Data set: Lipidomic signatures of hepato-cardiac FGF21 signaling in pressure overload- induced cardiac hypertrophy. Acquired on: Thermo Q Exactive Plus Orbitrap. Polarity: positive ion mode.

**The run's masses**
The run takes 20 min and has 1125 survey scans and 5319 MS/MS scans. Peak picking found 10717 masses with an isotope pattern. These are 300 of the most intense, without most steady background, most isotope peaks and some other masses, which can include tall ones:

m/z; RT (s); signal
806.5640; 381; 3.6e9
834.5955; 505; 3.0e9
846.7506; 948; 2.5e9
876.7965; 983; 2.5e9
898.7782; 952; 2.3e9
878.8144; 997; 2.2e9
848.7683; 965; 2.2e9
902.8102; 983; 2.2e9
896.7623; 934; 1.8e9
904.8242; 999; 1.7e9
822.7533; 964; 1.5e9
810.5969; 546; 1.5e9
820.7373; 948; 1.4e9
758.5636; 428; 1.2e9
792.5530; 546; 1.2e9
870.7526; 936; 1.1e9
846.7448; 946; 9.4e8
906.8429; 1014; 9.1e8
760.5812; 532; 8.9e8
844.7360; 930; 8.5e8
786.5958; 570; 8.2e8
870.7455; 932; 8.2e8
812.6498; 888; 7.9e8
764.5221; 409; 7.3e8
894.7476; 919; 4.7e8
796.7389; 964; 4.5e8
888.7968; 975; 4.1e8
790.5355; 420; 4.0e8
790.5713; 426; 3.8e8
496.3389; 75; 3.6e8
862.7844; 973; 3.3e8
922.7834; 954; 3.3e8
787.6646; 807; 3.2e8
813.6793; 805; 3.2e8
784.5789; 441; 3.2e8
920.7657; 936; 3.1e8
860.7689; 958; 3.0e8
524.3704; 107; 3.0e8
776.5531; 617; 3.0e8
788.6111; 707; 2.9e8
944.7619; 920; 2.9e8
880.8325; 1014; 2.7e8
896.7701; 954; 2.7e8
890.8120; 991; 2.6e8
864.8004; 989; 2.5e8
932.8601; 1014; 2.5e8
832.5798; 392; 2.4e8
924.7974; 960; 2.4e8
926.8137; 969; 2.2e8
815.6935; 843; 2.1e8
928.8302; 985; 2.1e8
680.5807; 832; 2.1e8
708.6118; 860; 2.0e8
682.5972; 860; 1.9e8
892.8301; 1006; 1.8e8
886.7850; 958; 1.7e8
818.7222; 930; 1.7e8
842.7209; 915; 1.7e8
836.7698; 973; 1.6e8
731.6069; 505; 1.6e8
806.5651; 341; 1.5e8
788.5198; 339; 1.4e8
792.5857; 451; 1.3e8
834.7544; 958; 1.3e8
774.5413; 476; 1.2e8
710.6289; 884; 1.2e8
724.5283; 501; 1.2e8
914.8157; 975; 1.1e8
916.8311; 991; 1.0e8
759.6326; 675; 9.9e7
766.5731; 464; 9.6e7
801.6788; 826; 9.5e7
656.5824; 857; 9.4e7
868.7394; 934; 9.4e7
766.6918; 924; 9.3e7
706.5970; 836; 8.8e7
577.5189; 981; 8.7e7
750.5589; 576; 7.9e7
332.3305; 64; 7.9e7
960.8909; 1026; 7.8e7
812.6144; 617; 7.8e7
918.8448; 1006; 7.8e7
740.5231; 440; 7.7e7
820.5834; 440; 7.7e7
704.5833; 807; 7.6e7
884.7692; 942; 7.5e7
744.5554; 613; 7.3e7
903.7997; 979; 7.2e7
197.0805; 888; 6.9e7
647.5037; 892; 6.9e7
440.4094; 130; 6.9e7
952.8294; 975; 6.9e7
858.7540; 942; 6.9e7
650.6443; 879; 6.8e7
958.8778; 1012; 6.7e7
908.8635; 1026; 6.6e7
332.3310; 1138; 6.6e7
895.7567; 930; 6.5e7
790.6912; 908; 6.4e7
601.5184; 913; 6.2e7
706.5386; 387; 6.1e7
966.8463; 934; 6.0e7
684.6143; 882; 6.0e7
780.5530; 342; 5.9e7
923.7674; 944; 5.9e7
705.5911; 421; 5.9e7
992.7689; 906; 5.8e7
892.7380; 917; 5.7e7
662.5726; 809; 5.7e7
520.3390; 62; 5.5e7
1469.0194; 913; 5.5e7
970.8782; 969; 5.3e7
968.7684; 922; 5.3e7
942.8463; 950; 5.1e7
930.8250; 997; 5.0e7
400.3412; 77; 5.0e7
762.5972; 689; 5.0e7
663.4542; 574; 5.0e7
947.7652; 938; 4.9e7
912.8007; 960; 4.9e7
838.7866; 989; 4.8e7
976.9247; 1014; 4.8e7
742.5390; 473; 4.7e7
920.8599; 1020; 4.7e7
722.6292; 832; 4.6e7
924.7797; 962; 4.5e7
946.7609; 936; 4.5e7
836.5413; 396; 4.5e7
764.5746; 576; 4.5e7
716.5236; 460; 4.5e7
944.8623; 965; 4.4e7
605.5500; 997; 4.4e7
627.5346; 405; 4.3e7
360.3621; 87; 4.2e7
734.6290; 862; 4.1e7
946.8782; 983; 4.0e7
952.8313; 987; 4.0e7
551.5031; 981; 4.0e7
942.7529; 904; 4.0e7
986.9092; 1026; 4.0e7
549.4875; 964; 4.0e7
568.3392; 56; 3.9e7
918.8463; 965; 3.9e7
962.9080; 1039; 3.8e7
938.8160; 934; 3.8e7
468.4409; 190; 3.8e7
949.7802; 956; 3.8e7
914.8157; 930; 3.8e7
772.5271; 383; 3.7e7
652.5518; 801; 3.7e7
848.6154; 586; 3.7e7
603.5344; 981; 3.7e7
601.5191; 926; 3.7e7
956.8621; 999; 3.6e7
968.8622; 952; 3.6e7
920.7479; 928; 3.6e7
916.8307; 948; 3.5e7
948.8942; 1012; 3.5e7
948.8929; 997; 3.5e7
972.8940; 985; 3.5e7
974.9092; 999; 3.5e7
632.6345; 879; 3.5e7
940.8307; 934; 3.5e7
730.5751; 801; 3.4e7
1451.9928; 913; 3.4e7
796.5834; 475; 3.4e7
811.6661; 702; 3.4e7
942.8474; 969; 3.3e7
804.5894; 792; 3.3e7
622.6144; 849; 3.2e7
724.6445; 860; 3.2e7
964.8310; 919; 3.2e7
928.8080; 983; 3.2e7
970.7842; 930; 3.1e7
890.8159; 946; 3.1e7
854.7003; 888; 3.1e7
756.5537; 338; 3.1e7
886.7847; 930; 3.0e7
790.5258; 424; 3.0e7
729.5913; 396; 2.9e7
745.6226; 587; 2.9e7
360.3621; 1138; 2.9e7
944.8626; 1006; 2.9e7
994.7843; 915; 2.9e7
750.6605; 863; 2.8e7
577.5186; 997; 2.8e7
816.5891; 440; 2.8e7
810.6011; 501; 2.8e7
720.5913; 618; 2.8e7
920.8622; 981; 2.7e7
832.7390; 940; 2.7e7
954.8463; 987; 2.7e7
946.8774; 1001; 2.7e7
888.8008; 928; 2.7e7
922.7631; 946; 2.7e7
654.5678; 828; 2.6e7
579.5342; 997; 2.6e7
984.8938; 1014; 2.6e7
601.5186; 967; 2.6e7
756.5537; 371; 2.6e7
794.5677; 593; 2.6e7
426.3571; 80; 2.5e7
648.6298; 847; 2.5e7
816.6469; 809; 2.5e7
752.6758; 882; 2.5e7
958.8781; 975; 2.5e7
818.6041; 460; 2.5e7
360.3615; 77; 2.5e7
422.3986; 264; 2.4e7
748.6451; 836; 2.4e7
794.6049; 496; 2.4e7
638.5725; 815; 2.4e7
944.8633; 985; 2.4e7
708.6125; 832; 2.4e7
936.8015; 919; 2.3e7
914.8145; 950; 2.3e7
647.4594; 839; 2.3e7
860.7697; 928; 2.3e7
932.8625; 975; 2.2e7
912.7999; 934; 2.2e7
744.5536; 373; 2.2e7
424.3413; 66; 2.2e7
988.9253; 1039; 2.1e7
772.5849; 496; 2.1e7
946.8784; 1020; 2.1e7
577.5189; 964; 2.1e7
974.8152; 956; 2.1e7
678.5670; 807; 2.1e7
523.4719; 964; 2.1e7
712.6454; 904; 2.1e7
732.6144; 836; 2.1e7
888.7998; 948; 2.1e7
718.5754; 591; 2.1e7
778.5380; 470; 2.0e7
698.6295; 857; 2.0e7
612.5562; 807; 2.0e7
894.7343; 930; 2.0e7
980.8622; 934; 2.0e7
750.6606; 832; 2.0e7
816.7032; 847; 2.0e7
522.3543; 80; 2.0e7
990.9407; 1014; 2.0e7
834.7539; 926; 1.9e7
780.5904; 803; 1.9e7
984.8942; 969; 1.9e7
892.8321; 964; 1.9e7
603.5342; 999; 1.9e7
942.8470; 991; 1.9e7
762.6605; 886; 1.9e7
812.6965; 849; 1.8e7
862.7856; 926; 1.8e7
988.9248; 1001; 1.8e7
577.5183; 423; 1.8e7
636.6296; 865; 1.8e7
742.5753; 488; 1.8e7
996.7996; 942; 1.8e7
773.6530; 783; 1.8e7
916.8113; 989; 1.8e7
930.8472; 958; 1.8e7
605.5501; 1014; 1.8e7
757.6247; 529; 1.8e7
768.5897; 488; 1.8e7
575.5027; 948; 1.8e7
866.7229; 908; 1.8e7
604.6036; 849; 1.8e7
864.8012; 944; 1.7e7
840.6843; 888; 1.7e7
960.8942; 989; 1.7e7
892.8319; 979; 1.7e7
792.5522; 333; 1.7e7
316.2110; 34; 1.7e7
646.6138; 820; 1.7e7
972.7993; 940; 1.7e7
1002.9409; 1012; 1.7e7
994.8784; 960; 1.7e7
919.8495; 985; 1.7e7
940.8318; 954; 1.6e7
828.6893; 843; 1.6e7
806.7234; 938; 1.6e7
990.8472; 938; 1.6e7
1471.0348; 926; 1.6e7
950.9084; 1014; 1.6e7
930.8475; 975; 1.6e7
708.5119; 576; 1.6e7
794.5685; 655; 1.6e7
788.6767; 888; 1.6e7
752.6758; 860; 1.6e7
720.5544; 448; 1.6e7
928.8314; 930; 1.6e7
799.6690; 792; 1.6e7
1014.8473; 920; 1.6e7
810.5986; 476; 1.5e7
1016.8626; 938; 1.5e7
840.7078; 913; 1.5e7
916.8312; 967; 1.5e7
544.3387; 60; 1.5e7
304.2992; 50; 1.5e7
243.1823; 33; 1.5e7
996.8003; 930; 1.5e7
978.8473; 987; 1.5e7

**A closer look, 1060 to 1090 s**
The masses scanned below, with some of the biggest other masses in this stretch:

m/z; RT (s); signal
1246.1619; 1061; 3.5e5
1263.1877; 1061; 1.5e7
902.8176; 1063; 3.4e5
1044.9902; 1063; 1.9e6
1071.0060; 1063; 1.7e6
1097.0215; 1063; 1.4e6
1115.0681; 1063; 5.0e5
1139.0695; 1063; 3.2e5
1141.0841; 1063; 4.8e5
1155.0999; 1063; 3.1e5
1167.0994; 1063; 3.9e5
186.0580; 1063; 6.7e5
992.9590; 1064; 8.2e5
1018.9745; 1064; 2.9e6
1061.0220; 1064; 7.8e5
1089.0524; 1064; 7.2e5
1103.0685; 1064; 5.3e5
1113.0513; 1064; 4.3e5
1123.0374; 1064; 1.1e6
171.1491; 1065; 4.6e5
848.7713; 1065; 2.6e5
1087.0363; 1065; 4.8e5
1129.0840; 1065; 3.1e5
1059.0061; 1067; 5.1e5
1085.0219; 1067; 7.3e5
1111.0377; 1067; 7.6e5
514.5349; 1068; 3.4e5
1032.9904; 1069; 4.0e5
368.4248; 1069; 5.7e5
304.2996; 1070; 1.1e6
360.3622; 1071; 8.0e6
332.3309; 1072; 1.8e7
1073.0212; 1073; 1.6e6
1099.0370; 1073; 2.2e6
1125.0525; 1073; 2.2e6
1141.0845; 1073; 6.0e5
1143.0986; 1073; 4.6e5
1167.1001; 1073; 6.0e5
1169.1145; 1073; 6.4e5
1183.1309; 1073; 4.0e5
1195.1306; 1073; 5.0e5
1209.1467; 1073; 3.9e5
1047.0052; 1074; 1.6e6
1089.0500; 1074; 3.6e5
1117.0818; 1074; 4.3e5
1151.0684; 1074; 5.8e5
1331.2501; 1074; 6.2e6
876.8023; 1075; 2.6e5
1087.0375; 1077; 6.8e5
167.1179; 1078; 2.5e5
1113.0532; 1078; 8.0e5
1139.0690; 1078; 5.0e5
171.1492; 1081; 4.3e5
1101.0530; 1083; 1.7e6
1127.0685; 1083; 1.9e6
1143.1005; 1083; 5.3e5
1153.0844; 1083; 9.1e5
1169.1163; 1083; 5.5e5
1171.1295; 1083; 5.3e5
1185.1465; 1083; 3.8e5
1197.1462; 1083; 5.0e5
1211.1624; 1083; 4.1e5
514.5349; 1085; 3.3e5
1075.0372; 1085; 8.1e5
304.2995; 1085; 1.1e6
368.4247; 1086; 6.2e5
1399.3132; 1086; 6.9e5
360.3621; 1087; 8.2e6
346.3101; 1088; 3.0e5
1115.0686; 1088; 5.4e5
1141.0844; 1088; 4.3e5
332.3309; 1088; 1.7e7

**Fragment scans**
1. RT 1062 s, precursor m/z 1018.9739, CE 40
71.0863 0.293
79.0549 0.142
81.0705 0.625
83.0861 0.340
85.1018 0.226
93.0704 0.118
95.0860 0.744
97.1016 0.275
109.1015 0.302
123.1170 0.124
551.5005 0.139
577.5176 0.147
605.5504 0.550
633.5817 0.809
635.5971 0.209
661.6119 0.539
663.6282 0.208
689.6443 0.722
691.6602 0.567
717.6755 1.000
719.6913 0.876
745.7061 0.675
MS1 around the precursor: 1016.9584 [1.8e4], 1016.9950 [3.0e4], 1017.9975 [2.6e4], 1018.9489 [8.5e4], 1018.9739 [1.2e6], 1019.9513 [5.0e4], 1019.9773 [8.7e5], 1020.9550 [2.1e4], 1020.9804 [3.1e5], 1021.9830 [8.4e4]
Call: triacylglycerol; TG 62:1; C65H124O6; [M+NH4]+.
Peak formulas, by exact mass: 71.0863 = C5H11+; 79.0549 = C6H7+; 81.0705 = C6H9+; 83.0861 = C6H11+; 85.1018 = C6H13+; 93.0704 = C7H9+; 95.0860 = C7H11+; 97.1016 = C7H13+; 109.1015 = C8H13+; 123.1170 = C9H15+; 577.5176 = C37H69O4+; 605.5504 = C39H73O4+; 633.5817 = C41H77O4+; 635.5971 = C41H79O4+; 661.6119 = C43H81O4+; 663.6282 = C43H83O4+; 689.6443 = C45H85O4+; 691.6602 = C45H87O4+; 717.6755 = C47H89O4+; 719.6913 = C47H91O4+; 745.7061 = C49H93O4+

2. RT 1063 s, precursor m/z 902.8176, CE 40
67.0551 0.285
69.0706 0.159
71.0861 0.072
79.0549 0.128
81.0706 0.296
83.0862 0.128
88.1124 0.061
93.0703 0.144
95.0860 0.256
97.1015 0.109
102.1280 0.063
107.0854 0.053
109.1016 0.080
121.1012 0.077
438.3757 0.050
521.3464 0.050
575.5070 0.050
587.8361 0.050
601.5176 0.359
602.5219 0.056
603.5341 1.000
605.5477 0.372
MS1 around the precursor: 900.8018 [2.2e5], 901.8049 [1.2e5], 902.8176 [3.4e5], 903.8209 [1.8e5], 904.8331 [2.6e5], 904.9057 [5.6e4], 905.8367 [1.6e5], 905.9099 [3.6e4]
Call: triacylglycerol; TG 54:3; C57H104O6; [M+NH4]+.
Peak formulas, by exact mass: 67.0551 = C5H7+; 69.0706 = C5H9+; 71.0861 = C5H11+; 79.0549 = C6H7+; 81.0706 = C6H9+; 83.0862 = C6H11+; 88.1124 = C5H14N+; 93.0703 = C7H9+; 95.0860 = C7H11+; 97.1015 = C7H13+; 102.1280 = C6H16N+; 107.0854 = C8H11+; 109.1016 = C8H13+; 121.1012 = C9H13+; 438.3757 = C30H48NO+; 575.5070 = C37H67O4+; 601.5176 = C39H69O4+; 603.5341 = C39H71O4+

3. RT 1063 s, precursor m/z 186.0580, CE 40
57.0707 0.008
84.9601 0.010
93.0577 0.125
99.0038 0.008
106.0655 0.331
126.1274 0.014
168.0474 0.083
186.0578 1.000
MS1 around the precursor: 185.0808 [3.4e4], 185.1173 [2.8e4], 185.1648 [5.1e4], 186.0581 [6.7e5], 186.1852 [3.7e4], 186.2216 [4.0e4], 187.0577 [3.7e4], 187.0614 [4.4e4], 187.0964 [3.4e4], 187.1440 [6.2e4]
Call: Ion formula probably C8H12NO2S+. (p = 0.62).
Peak formulas, by exact mass: 93.0577 = C6H7N+•; 106.0655 = C7H8N+; 168.0474 = C8H10NOS+; 186.0578 = C8H12NO2S+ (precursor)

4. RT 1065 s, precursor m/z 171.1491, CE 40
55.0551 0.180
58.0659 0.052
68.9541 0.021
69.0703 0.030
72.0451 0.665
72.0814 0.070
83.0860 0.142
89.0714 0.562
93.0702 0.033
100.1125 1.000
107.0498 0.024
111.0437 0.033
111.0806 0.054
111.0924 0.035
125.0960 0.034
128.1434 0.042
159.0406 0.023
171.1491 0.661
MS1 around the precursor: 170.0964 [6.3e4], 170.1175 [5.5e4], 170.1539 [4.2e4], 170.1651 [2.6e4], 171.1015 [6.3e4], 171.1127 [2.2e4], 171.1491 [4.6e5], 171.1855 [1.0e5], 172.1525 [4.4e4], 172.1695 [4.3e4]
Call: C9H19N2O+; most likely C9H18N2O as [M+H]+. No structure assigned. (p = 0.90).
Peak formulas, by exact mass: 55.0551 = C4H7+; 58.0659 = C3H8N+; 72.0451 = C3H6NO+; 72.0814 = C4H10N+; 83.0860 = C6H11+; 89.0714 = C3H9N2O+; 100.1125 = C6H14N+; 111.0806 = C7H11O+; 128.1434 = C8H18N+; 171.1491 = C9H19N2O+ (precursor)

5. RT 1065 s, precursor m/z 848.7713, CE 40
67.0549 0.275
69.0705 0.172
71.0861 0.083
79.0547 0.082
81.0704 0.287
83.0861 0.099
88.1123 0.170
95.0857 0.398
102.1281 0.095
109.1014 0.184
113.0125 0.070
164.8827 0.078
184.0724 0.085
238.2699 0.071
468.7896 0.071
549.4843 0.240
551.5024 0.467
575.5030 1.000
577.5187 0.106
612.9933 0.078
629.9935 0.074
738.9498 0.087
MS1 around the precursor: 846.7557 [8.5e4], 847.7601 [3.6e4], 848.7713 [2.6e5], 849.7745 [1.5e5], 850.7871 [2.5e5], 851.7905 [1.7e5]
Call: Composition C53H102NO6+; not identified further. (p = 1.00). Likely class: Glycerolipids.
Peak formulas, by exact mass: 67.0549 = C5H7+; 69.0705 = C5H9+; 71.0861 = C5H11+; 79.0547 = C6H7+; 81.0704 = C6H9+; 83.0861 = C6H11+; 95.0857 = C7H11+; 109.1014 = C8H13+; 551.5024 = C35H67O4+; 575.5030 = C37H67O4+; 577.5187 = C37H69O4+

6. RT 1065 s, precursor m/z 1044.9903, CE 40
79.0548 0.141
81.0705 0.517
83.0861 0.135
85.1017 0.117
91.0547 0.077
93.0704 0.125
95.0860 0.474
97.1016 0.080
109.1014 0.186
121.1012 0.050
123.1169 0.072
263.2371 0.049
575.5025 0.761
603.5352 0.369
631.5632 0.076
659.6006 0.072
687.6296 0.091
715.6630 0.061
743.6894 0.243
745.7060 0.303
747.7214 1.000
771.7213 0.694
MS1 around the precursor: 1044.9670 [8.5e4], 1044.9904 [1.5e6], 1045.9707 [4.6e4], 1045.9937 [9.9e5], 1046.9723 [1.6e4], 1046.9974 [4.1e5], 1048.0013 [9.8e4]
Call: C67H130NO6+; most likely C67H126O6 as [M+NH4]+. No structure assigned. (p = 0.88). Likely class: Glycerolipids.
Peak formulas, by exact mass: 79.0548 = C6H7+; 81.0705 = C6H9+; 83.0861 = C6H11+; 85.1017 = C6H13+; 91.0547 = C7H7+; 93.0704 = C7H9+; 95.0860 = C7H11+; 97.1016 = C7H13+; 109.1014 = C8H13+; 121.1012 = C9H13+; 123.1169 = C9H15+; 263.2371 = C18H31O+; 575.5025 = C37H67O4+; 603.5352 = C39H71O4+; 659.6006 = C43H79O4+; 687.6296 = C45H83O4+; 715.6630 = C47H87O4+; 743.6894 = C49H91O4+; 745.7060 = C49H93O4+; 747.7214 = C49H95O4+; 771.7213 = C51H95O4+

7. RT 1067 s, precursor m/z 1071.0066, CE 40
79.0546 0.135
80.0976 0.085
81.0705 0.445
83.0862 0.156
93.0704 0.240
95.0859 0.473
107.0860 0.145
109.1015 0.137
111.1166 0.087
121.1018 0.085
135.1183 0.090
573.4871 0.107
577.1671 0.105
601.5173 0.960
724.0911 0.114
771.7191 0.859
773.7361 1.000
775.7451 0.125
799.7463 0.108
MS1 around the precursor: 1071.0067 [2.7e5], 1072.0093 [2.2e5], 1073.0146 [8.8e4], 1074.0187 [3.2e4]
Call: C69H132NO6+; most likely C69H128O6 as [M+NH4]+. No structure assigned. (p = 0.96).
Peak formulas, by exact mass: 79.0546 = C6H7+; 81.0705 = C6H9+; 83.0862 = C6H11+; 93.0704 = C7H9+; 95.0859 = C7H11+; 107.0860 = C8H11+; 109.1015 = C8H13+; 111.1166 = C8H15+; 121.1018 = C9H13+; 135.1183 = C10H15+; 601.5173 = C39H69O4+; 773.7361 = C51H97O4+; 799.7463 = C52H97NO4+•

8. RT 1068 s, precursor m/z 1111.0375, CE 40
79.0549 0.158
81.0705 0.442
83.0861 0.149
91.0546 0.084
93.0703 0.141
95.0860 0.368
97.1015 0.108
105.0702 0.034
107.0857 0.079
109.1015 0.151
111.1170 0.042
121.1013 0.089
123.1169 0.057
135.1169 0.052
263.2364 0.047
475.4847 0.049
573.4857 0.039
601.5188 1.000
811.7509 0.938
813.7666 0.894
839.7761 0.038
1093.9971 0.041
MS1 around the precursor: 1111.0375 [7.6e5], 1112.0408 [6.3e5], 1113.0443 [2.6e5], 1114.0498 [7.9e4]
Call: Composition C72H136NO6+; not identified further.

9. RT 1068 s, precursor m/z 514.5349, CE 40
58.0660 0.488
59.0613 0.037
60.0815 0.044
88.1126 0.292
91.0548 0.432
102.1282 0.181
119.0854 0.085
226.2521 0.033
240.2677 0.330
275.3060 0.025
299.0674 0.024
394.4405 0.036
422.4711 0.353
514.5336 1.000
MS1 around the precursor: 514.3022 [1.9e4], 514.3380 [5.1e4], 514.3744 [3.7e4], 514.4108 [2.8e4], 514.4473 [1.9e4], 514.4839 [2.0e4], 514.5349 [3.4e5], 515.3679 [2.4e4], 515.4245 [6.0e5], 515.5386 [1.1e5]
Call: C36H68N+; most likely C36H68N as [M]+. No structure assigned. (p = 0.95).
Peak formulas, by exact mass: 58.0660 = C3H8N+; 60.0815 = C3H10N+; 88.1126 = C5H14N+; 91.0548 = C7H7+; 102.1282 = C6H16N+; 119.0854 = C9H11+; 394.4405 = C27H56N+; 422.4711 = C29H60N+; 514.5336 = C36H68N+ (precursor)

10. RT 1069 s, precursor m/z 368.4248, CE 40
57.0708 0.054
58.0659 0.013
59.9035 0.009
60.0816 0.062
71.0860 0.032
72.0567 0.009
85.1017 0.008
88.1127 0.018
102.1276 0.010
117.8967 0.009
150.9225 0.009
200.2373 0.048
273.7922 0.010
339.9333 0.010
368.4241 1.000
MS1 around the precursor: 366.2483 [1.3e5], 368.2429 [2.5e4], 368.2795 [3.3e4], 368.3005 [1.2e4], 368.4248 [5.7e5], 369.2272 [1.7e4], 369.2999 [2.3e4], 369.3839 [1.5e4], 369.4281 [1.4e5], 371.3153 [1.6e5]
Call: Composition C25H54N+; not identified further. (p = 0.96). Likely class: Organonitrogen compounds.
Peak formulas, by exact mass: 57.0708 = C4H9+; 58.0659 = C3H8N+; 60.0816 = C3H10N+; 71.0860 = C5H11+; 85.1017 = C6H13+; 88.1127 = C5H14N+; 102.1276 = C6H16N+; 200.2373 = C13H30N+; 368.4241 = C25H54N+ (precursor)

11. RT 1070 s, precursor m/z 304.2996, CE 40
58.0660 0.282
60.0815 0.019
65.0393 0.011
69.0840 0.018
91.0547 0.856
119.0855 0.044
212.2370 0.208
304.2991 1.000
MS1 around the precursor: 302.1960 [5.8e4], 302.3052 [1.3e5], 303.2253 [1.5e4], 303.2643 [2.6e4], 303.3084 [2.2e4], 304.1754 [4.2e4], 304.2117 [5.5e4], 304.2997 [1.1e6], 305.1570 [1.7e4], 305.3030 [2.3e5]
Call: [M]+ of C21H38N: Benzododecinium, CCCCCCCCCCCC[N+](C)(C)Cc1ccccc1, or an isomer much like it. (p = 0.97). Likely class: Benzene and substituted derivatives.
Peak formulas, by exact mass: 58.0660 = C3H8N+; 91.0547 = C7H7+; 119.0855 = C9H11+; 212.2370 = C14H30N+; 304.2991 = C21H38N+ (precursor)

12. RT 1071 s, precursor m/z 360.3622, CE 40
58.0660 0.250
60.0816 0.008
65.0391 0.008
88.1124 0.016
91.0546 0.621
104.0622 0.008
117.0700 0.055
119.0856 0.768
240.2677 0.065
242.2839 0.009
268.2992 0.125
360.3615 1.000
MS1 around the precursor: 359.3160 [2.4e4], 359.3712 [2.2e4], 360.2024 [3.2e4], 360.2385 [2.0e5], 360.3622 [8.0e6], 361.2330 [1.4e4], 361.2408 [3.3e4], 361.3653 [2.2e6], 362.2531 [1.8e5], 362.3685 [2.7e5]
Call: Composition C25H46N+; not identified further. (p = 1.00). Likely class: Benzene and substituted derivatives.
Peak formulas, by exact mass: 58.0660 = C3H8N+; 91.0546 = C7H7+; 117.0700 = C9H9+; 119.0856 = C9H11+; 268.2992 = C18H38N+; 360.3615 = C25H46N+ (precursor)

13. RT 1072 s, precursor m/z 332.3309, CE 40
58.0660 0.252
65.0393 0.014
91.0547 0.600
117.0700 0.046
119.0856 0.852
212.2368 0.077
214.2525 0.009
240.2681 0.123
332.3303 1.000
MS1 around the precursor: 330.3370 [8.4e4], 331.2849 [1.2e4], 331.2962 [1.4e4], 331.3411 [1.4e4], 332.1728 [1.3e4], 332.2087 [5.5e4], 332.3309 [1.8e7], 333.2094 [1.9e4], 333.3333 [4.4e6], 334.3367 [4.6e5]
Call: Ion formula probably C23H42N+. (p = 0.79).
Peak formulas, by exact mass: 58.0660 = C3H8N+; 91.0547 = C7H7+; 117.0700 = C9H9+; 119.0856 = C9H11+; 212.2368 = C14H30N+; 240.2681 = C16H34N+; 332.3303 = C23H42N+ (precursor)
Possible structures for C23H42N [M]+ (probability): dodecyl-[(4-ethylphenyl)methyl]-dimethylazanium, CCCCCCCCCCCC[N+](C)(C)Cc1ccc(CC)cc1 (0.27); Benzyl-dimethyl-tetradecylammonium, CCCCCCCCCCCCCC[N+](C)(C)Cc1ccccc1 (0.08); dodecyl-dimethyl-(1-phenylpropan-2-yl)azanium, CCCCCCCCCCCC[N+](C)(C)C(C)Cc1ccccc1 (0.06); something else (0.59)

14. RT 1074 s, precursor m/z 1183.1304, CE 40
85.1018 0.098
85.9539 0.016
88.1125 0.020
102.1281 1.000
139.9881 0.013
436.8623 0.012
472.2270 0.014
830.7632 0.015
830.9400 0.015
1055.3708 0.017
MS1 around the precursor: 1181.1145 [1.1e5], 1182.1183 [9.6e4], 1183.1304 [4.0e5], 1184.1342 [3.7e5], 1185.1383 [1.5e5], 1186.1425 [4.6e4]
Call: Low-mass fragments fit 102.1281 C6H16N+, 85.1018 C6H13+.

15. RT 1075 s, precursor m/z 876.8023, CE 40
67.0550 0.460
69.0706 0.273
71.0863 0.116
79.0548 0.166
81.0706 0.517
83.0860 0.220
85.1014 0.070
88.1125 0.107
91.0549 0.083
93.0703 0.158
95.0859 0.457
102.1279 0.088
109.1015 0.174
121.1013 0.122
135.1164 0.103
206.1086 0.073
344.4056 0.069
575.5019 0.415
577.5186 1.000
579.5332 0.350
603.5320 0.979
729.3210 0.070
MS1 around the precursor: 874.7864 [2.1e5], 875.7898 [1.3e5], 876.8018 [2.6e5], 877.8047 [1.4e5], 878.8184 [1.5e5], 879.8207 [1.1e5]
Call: Composition C55H106NO6+; not identified further. (p = 1.00). Likely class: Glycerolipids.
Peak formulas, by exact mass: 67.0550 = C5H7+; 69.0706 = C5H9+; 71.0863 = C5H11+; 79.0548 = C6H7+; 81.0706 = C6H9+; 83.0860 = C6H11+; 85.1014 = C6H13+; 91.0549 = C7H7+; 93.0703 = C7H9+; 95.0859 = C7H11+; 109.1015 = C8H13+; 121.1013 = C9H13+; 135.1164 = C10H15+; 575.5019 = C37H67O4+; 577.5186 = C37H69O4+; 579.5332 = C37H71O4+

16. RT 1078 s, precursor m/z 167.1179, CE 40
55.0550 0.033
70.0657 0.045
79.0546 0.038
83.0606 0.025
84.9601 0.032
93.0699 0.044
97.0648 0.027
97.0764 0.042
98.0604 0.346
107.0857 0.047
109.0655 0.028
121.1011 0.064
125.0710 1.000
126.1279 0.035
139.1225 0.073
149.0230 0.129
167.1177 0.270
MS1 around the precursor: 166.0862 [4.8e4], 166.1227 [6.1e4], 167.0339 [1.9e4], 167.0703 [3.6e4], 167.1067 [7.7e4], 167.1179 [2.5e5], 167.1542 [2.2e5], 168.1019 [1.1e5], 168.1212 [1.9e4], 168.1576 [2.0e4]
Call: Composition C9H15N2O+; not identified further. (p = 0.99).
Peak formulas, by exact mass: 70.0657 = C4H8N+; 93.0699 = C7H9+; 97.0764 = C5H9N2+; 98.0604 = C5H8NO+; 107.0857 = C8H11+; 125.0710 = C6H9N2O+; 139.1225 = C8H15N2+; 167.1177 = C9H15N2O+ (precursor)

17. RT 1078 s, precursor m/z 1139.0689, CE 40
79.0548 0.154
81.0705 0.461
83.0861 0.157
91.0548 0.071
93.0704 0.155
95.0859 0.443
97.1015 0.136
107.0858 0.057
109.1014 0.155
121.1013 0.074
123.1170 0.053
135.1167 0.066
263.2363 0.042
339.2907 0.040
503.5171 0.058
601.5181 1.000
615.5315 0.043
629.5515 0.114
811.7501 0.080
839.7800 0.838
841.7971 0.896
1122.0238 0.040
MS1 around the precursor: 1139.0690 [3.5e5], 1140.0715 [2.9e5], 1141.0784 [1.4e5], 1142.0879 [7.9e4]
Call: Ion formula probably C74H140NO6+. (p = 0.57).
Peak formulas, by exact mass: 79.0548 = C6H7+; 81.0705 = C6H9+; 83.0861 = C6H11+; 91.0548 = C7H7+; 93.0704 = C7H9+; 95.0859 = C7H11+; 97.1015 = C7H13+; 107.0858 = C8H11+; 109.1014 = C8H13+; 121.1013 = C9H13+; 123.1170 = C9H15+; 135.1167 = C10H15+; 263.2363 = C18H31O+; 503.5171 = C35H67O+; 629.5515 = C41H73O4+; 839.7800 = C55H101NO4+•

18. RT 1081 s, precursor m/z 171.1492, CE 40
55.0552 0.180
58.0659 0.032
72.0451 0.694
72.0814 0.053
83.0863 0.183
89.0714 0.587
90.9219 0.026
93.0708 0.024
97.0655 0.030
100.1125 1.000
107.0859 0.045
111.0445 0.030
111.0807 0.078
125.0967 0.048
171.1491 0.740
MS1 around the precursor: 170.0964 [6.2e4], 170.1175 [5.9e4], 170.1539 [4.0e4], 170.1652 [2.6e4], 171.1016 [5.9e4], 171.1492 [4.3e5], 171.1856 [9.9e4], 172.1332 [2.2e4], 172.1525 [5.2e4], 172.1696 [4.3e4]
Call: C9H19N2O+; most likely C9H18N2O as [M+H]+. No structure assigned. (p = 0.91).
Peak formulas, by exact mass: 55.0552 = C4H7+; 72.0451 = C3H6NO+; 72.0814 = C4H10N+; 83.0863 = C6H11+; 89.0714 = C3H9N2O+; 100.1125 = C6H14N+; 107.0859 = C8H11+; 111.0807 = C7H11O+; 125.0967 = C8H13O+; 171.1491 = C9H19N2O+ (precursor)

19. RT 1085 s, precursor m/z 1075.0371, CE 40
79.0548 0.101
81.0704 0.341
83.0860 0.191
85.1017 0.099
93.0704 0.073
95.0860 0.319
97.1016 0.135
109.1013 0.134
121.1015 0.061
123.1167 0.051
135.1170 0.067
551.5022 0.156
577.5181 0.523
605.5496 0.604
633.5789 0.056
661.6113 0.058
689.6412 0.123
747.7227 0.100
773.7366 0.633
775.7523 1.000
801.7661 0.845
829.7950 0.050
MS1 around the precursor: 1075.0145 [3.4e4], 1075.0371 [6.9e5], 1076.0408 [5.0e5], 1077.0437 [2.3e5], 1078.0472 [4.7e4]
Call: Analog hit: TG 60:1 | [M+NH4]+ | delta +84.0939 | +C6H12. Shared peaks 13, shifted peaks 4. Likely C69H132O6, observed as [M+NH4]+. Treat the relationship as a lead only.
Peak formulas, by exact mass: 81.0704 = C6H9+; 95.0860 = C7H11+; 97.1016 = C7H13+; 109.1013 = C8H13+; 121.1015 = C9H13+; 605.5496 = C39H73O4+; 661.6113 = C43H81O4+; 775.7523 = C51H99O4+

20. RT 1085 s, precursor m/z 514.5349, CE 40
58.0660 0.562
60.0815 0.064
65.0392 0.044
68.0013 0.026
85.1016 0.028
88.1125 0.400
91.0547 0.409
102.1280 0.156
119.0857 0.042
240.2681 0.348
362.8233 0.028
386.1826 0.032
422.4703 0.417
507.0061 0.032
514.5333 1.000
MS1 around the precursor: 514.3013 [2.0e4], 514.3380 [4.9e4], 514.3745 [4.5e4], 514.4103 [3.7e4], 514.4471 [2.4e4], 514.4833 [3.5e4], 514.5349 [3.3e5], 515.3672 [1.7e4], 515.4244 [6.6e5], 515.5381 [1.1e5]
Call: C36H68N+; most likely C36H68N as [M]+. No structure assigned. (p = 0.95). Likely class: Benzene and substituted derivatives.
Peak formulas, by exact mass: 58.0660 = C3H8N+; 60.0815 = C3H10N+; 65.0392 = C5H5+; 85.1016 = C6H13+; 88.1125 = C5H14N+; 91.0547 = C7H7+; 102.1280 = C6H16N+; 119.0857 = C9H11+; 240.2681 = C16H34N+; 514.5333 = C36H68N+ (precursor)

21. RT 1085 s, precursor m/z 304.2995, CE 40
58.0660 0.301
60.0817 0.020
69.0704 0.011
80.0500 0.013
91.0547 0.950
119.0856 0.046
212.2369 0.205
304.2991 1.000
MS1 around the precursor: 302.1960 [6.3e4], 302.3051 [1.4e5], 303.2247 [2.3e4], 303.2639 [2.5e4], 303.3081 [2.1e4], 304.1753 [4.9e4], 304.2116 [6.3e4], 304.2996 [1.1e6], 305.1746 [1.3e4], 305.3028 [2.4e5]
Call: [M]+ of C21H38N: Benzododecinium, CCCCCCCCCCCC[N+](C)(C)Cc1ccccc1, or an isomer much like it. (p = 0.97). Likely class: Benzene and substituted derivatives.
Peak formulas, by exact mass: 58.0660 = C3H8N+; 91.0547 = C7H7+; 119.0856 = C9H11+; 212.2369 = C14H30N+; 304.2991 = C21H38N+ (precursor)

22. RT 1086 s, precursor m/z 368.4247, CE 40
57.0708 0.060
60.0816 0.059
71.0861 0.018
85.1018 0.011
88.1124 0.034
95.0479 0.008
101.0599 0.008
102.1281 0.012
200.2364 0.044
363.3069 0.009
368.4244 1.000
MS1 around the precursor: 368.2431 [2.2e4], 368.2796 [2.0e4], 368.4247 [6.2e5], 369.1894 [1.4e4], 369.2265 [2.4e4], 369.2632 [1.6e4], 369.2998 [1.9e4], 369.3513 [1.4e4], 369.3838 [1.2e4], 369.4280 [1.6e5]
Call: Composition C25H54N+; not identified further. (p = 0.96).
Peak formulas, by exact mass: 57.0708 = C4H9+; 60.0816 = C3H10N+; 71.0861 = C5H11+; 85.1018 = C6H13+; 88.1124 = C5H14N+; 102.1281 = C6H16N+; 368.4244 = C25H54N+ (precursor)

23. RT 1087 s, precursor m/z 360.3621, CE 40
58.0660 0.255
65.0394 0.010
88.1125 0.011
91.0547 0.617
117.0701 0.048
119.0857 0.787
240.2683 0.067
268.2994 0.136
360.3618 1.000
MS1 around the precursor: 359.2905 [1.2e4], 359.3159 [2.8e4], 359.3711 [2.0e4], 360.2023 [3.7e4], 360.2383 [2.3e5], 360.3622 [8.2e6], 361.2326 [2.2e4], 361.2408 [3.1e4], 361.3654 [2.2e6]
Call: C25H46N+; most likely C25H46N as [M]+. No structure assigned. (p = 0.97). Likely class: Benzene and substituted derivatives.
Peak formulas, by exact mass: 58.0660 = C3H8N+; 91.0547 = C7H7+; 117.0701 = C9H9+; 119.0857 = C9H11+; 240.2683 = C16H34N+; 268.2994 = C18H38N+; 360.3618 = C25H46N+ (precursor)
Possible structures for C25H46N [M]+ (probability): (4-ethylphenyl)methyl-dimethyl-tetradecylazanium, CCCCCCCCCCCCCC[N+](C)(C)Cc1ccc(CC)cc1 (0.49); Cetalkonium, CCCCCCCCCCCCCCCC[N+](C)(C)Cc1ccccc1 (0.13); something else (0.38)

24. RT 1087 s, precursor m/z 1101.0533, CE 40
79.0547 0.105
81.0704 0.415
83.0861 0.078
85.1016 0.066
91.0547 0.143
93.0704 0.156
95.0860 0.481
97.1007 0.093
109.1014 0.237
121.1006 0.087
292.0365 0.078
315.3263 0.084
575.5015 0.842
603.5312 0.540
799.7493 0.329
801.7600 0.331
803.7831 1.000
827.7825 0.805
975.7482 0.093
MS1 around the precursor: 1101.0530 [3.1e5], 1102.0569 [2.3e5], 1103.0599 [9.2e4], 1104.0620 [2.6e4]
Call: Composition C71H138NO6+; not identified further. (p = 0.94). Likely class: Glycerolipids.
Peak formulas, by exact mass: 79.0547 = C6H7+; 81.0704 = C6H9+; 83.0861 = C6H11+; 85.1016 = C6H13+; 91.0547 = C7H7+; 93.0704 = C7H9+; 95.0860 = C7H11+; 97.1007 = C7H13+; 109.1014 = C8H13+; 121.1006 = C9H13+; 315.3263 = C20H43O2+; 801.7600 = C52H99NO4+•; 803.7831 = C53H103O4+

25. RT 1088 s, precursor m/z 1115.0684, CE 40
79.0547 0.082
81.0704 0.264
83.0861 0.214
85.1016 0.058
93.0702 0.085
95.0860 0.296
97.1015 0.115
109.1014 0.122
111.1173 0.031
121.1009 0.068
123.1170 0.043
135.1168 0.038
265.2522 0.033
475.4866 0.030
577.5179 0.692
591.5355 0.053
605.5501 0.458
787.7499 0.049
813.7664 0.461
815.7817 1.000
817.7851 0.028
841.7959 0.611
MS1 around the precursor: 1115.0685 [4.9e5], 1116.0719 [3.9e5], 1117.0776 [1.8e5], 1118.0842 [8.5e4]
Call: Composition C72H140NO6+; not identified further.

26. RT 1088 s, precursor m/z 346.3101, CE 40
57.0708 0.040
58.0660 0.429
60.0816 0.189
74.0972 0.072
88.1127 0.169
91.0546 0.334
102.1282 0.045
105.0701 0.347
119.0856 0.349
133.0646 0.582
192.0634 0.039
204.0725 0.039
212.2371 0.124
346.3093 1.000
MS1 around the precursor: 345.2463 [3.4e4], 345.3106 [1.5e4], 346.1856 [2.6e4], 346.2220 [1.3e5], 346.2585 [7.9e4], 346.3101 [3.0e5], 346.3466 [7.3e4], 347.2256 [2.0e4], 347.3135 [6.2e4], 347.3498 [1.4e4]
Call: Composition C23H40NO+; not identified further. (p = 0.98).
Peak formulas, by exact mass: 57.0708 = C4H9+; 58.0660 = C3H8N+; 60.0816 = C3H10N+; 74.0972 = C4H12N+; 88.1127 = C5H14N+; 91.0546 = C7H7+; 102.1282 = C6H16N+; 105.0701 = C8H9+; 119.0856 = C9H11+; 133.0646 = C9H9O+; 212.2371 = C14H30N+; 346.3093 = C23H40NO+ (precursor)

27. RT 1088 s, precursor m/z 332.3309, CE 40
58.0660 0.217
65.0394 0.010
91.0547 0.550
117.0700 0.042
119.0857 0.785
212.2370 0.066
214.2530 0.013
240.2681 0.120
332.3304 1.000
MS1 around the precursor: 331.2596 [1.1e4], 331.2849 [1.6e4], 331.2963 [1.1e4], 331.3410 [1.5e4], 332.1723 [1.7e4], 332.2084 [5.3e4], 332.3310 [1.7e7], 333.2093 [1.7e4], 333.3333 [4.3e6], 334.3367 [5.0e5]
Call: Ion formula probably C23H42N+. (p = 0.79).
Peak formulas, by exact mass: 58.0660 = C3H8N+; 91.0547 = C7H7+; 117.0700 = C9H9+; 119.0857 = C9H11+; 212.2370 = C14H30N+; 240.2681 = C16H34N+; 332.3304 = C23H42N+ (precursor)
Possible structures for C23H42N [M]+ (probability): dodecyl-[(4-ethylphenyl)methyl]-dimethylazanium, CCCCCCCCCCCC[N+](C)(C)Cc1ccc(CC)cc1 (0.27); Benzyl-dimethyl-tetradecylammonium, CCCCCCCCCCCCCC[N+](C)(C)Cc1ccccc1 (0.08); dodecyl-dimethyl-(1-phenylpropan-2-yl)azanium, CCCCCCCCCCCC[N+](C)(C)C(C)Cc1ccccc1 (0.06); something else (0.59)

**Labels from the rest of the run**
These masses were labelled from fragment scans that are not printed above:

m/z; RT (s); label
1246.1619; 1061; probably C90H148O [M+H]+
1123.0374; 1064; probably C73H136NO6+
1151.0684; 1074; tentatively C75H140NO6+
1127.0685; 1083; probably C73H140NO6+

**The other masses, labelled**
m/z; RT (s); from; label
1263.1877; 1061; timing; probably [M+NH4]+ of the molecule that gives 1246.1619 (C90H148O)
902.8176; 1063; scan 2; TG 54:3, C57H104O6 [M+NH4]+
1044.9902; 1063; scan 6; probably C67H126O6 [M+NH4]+
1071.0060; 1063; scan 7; probably C69H128O6 [M+NH4]+
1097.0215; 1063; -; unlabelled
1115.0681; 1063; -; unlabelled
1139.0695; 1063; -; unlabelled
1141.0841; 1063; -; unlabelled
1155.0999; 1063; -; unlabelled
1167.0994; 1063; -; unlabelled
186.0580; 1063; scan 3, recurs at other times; tentatively C8H12NO2S+ (perhaps background, or a peak's tail)
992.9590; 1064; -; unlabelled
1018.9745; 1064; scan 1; TG 62:1, C65H124O6 [M+NH4]+
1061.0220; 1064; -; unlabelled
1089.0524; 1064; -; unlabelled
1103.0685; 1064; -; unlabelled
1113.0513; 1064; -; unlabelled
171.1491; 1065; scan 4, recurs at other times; probably C9H18N2O [M+H]+ (perhaps background, or a peak's tail)
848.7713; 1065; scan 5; C53H102NO6+
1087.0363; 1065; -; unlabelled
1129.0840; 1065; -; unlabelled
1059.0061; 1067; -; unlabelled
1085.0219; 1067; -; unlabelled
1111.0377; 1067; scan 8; probably C72H136NO6+
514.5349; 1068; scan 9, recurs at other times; probably C36H68N [M]+ (perhaps background, or a peak's tail)
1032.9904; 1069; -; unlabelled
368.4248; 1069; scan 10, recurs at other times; C25H54N+ (perhaps background, or a peak's tail)
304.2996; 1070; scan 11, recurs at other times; Benzododecinium or an isomer, C21H38N [M]+, usually a lab contaminant (perhaps background, or a peak's tail)
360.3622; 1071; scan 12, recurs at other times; C25H46N+ (perhaps background, or a peak's tail)
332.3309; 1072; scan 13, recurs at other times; tentatively C23H42N+ (perhaps background, or a peak's tail)
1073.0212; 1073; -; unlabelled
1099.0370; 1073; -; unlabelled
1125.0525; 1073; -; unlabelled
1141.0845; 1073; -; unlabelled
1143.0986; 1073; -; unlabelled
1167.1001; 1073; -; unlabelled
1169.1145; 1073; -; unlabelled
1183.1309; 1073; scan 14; unlabelled
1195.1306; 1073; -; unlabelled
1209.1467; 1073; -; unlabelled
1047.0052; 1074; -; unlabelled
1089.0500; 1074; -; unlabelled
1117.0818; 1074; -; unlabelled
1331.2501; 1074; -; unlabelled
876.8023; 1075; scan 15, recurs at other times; C55H106NO6+ (perhaps background, or a peak's tail)
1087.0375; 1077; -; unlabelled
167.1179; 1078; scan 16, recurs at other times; C9H15N2O+ (perhaps background, or a peak's tail)
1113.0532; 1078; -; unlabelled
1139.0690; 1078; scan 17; tentatively C74H140NO6+
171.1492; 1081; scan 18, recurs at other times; probably C9H18N2O [M+H]+ (perhaps background, or a peak's tail)
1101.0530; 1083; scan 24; C71H138NO6+
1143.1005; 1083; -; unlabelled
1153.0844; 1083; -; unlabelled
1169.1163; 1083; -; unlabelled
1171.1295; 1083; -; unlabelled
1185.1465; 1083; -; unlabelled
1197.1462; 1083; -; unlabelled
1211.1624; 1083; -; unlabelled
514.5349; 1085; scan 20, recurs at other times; probably C36H68N [M]+ (perhaps background, or a peak's tail)
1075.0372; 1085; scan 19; probably C69H132O6 [M+NH4]+
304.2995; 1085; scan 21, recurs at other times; Benzododecinium or an isomer, C21H38N [M]+, usually a lab contaminant (perhaps background, or a peak's tail)
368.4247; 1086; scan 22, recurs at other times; C25H54N+ (perhaps background, or a peak's tail)
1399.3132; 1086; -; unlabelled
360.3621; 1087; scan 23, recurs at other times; probably C25H46N [M]+ (perhaps background, or a peak's tail)
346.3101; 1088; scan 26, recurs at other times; C23H40NO+ (perhaps background, or a peak's tail)
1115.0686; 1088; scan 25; probably C72H140NO6+
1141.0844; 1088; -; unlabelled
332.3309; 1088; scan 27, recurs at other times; tentatively C23H42N+ (perhaps background, or a peak's tail)

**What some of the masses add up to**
- At 1061 s, 2 masses probably come from one molecule, C90H148O: 1246.1619 [M+H]+ and 1263.1877 [M+NH4]+.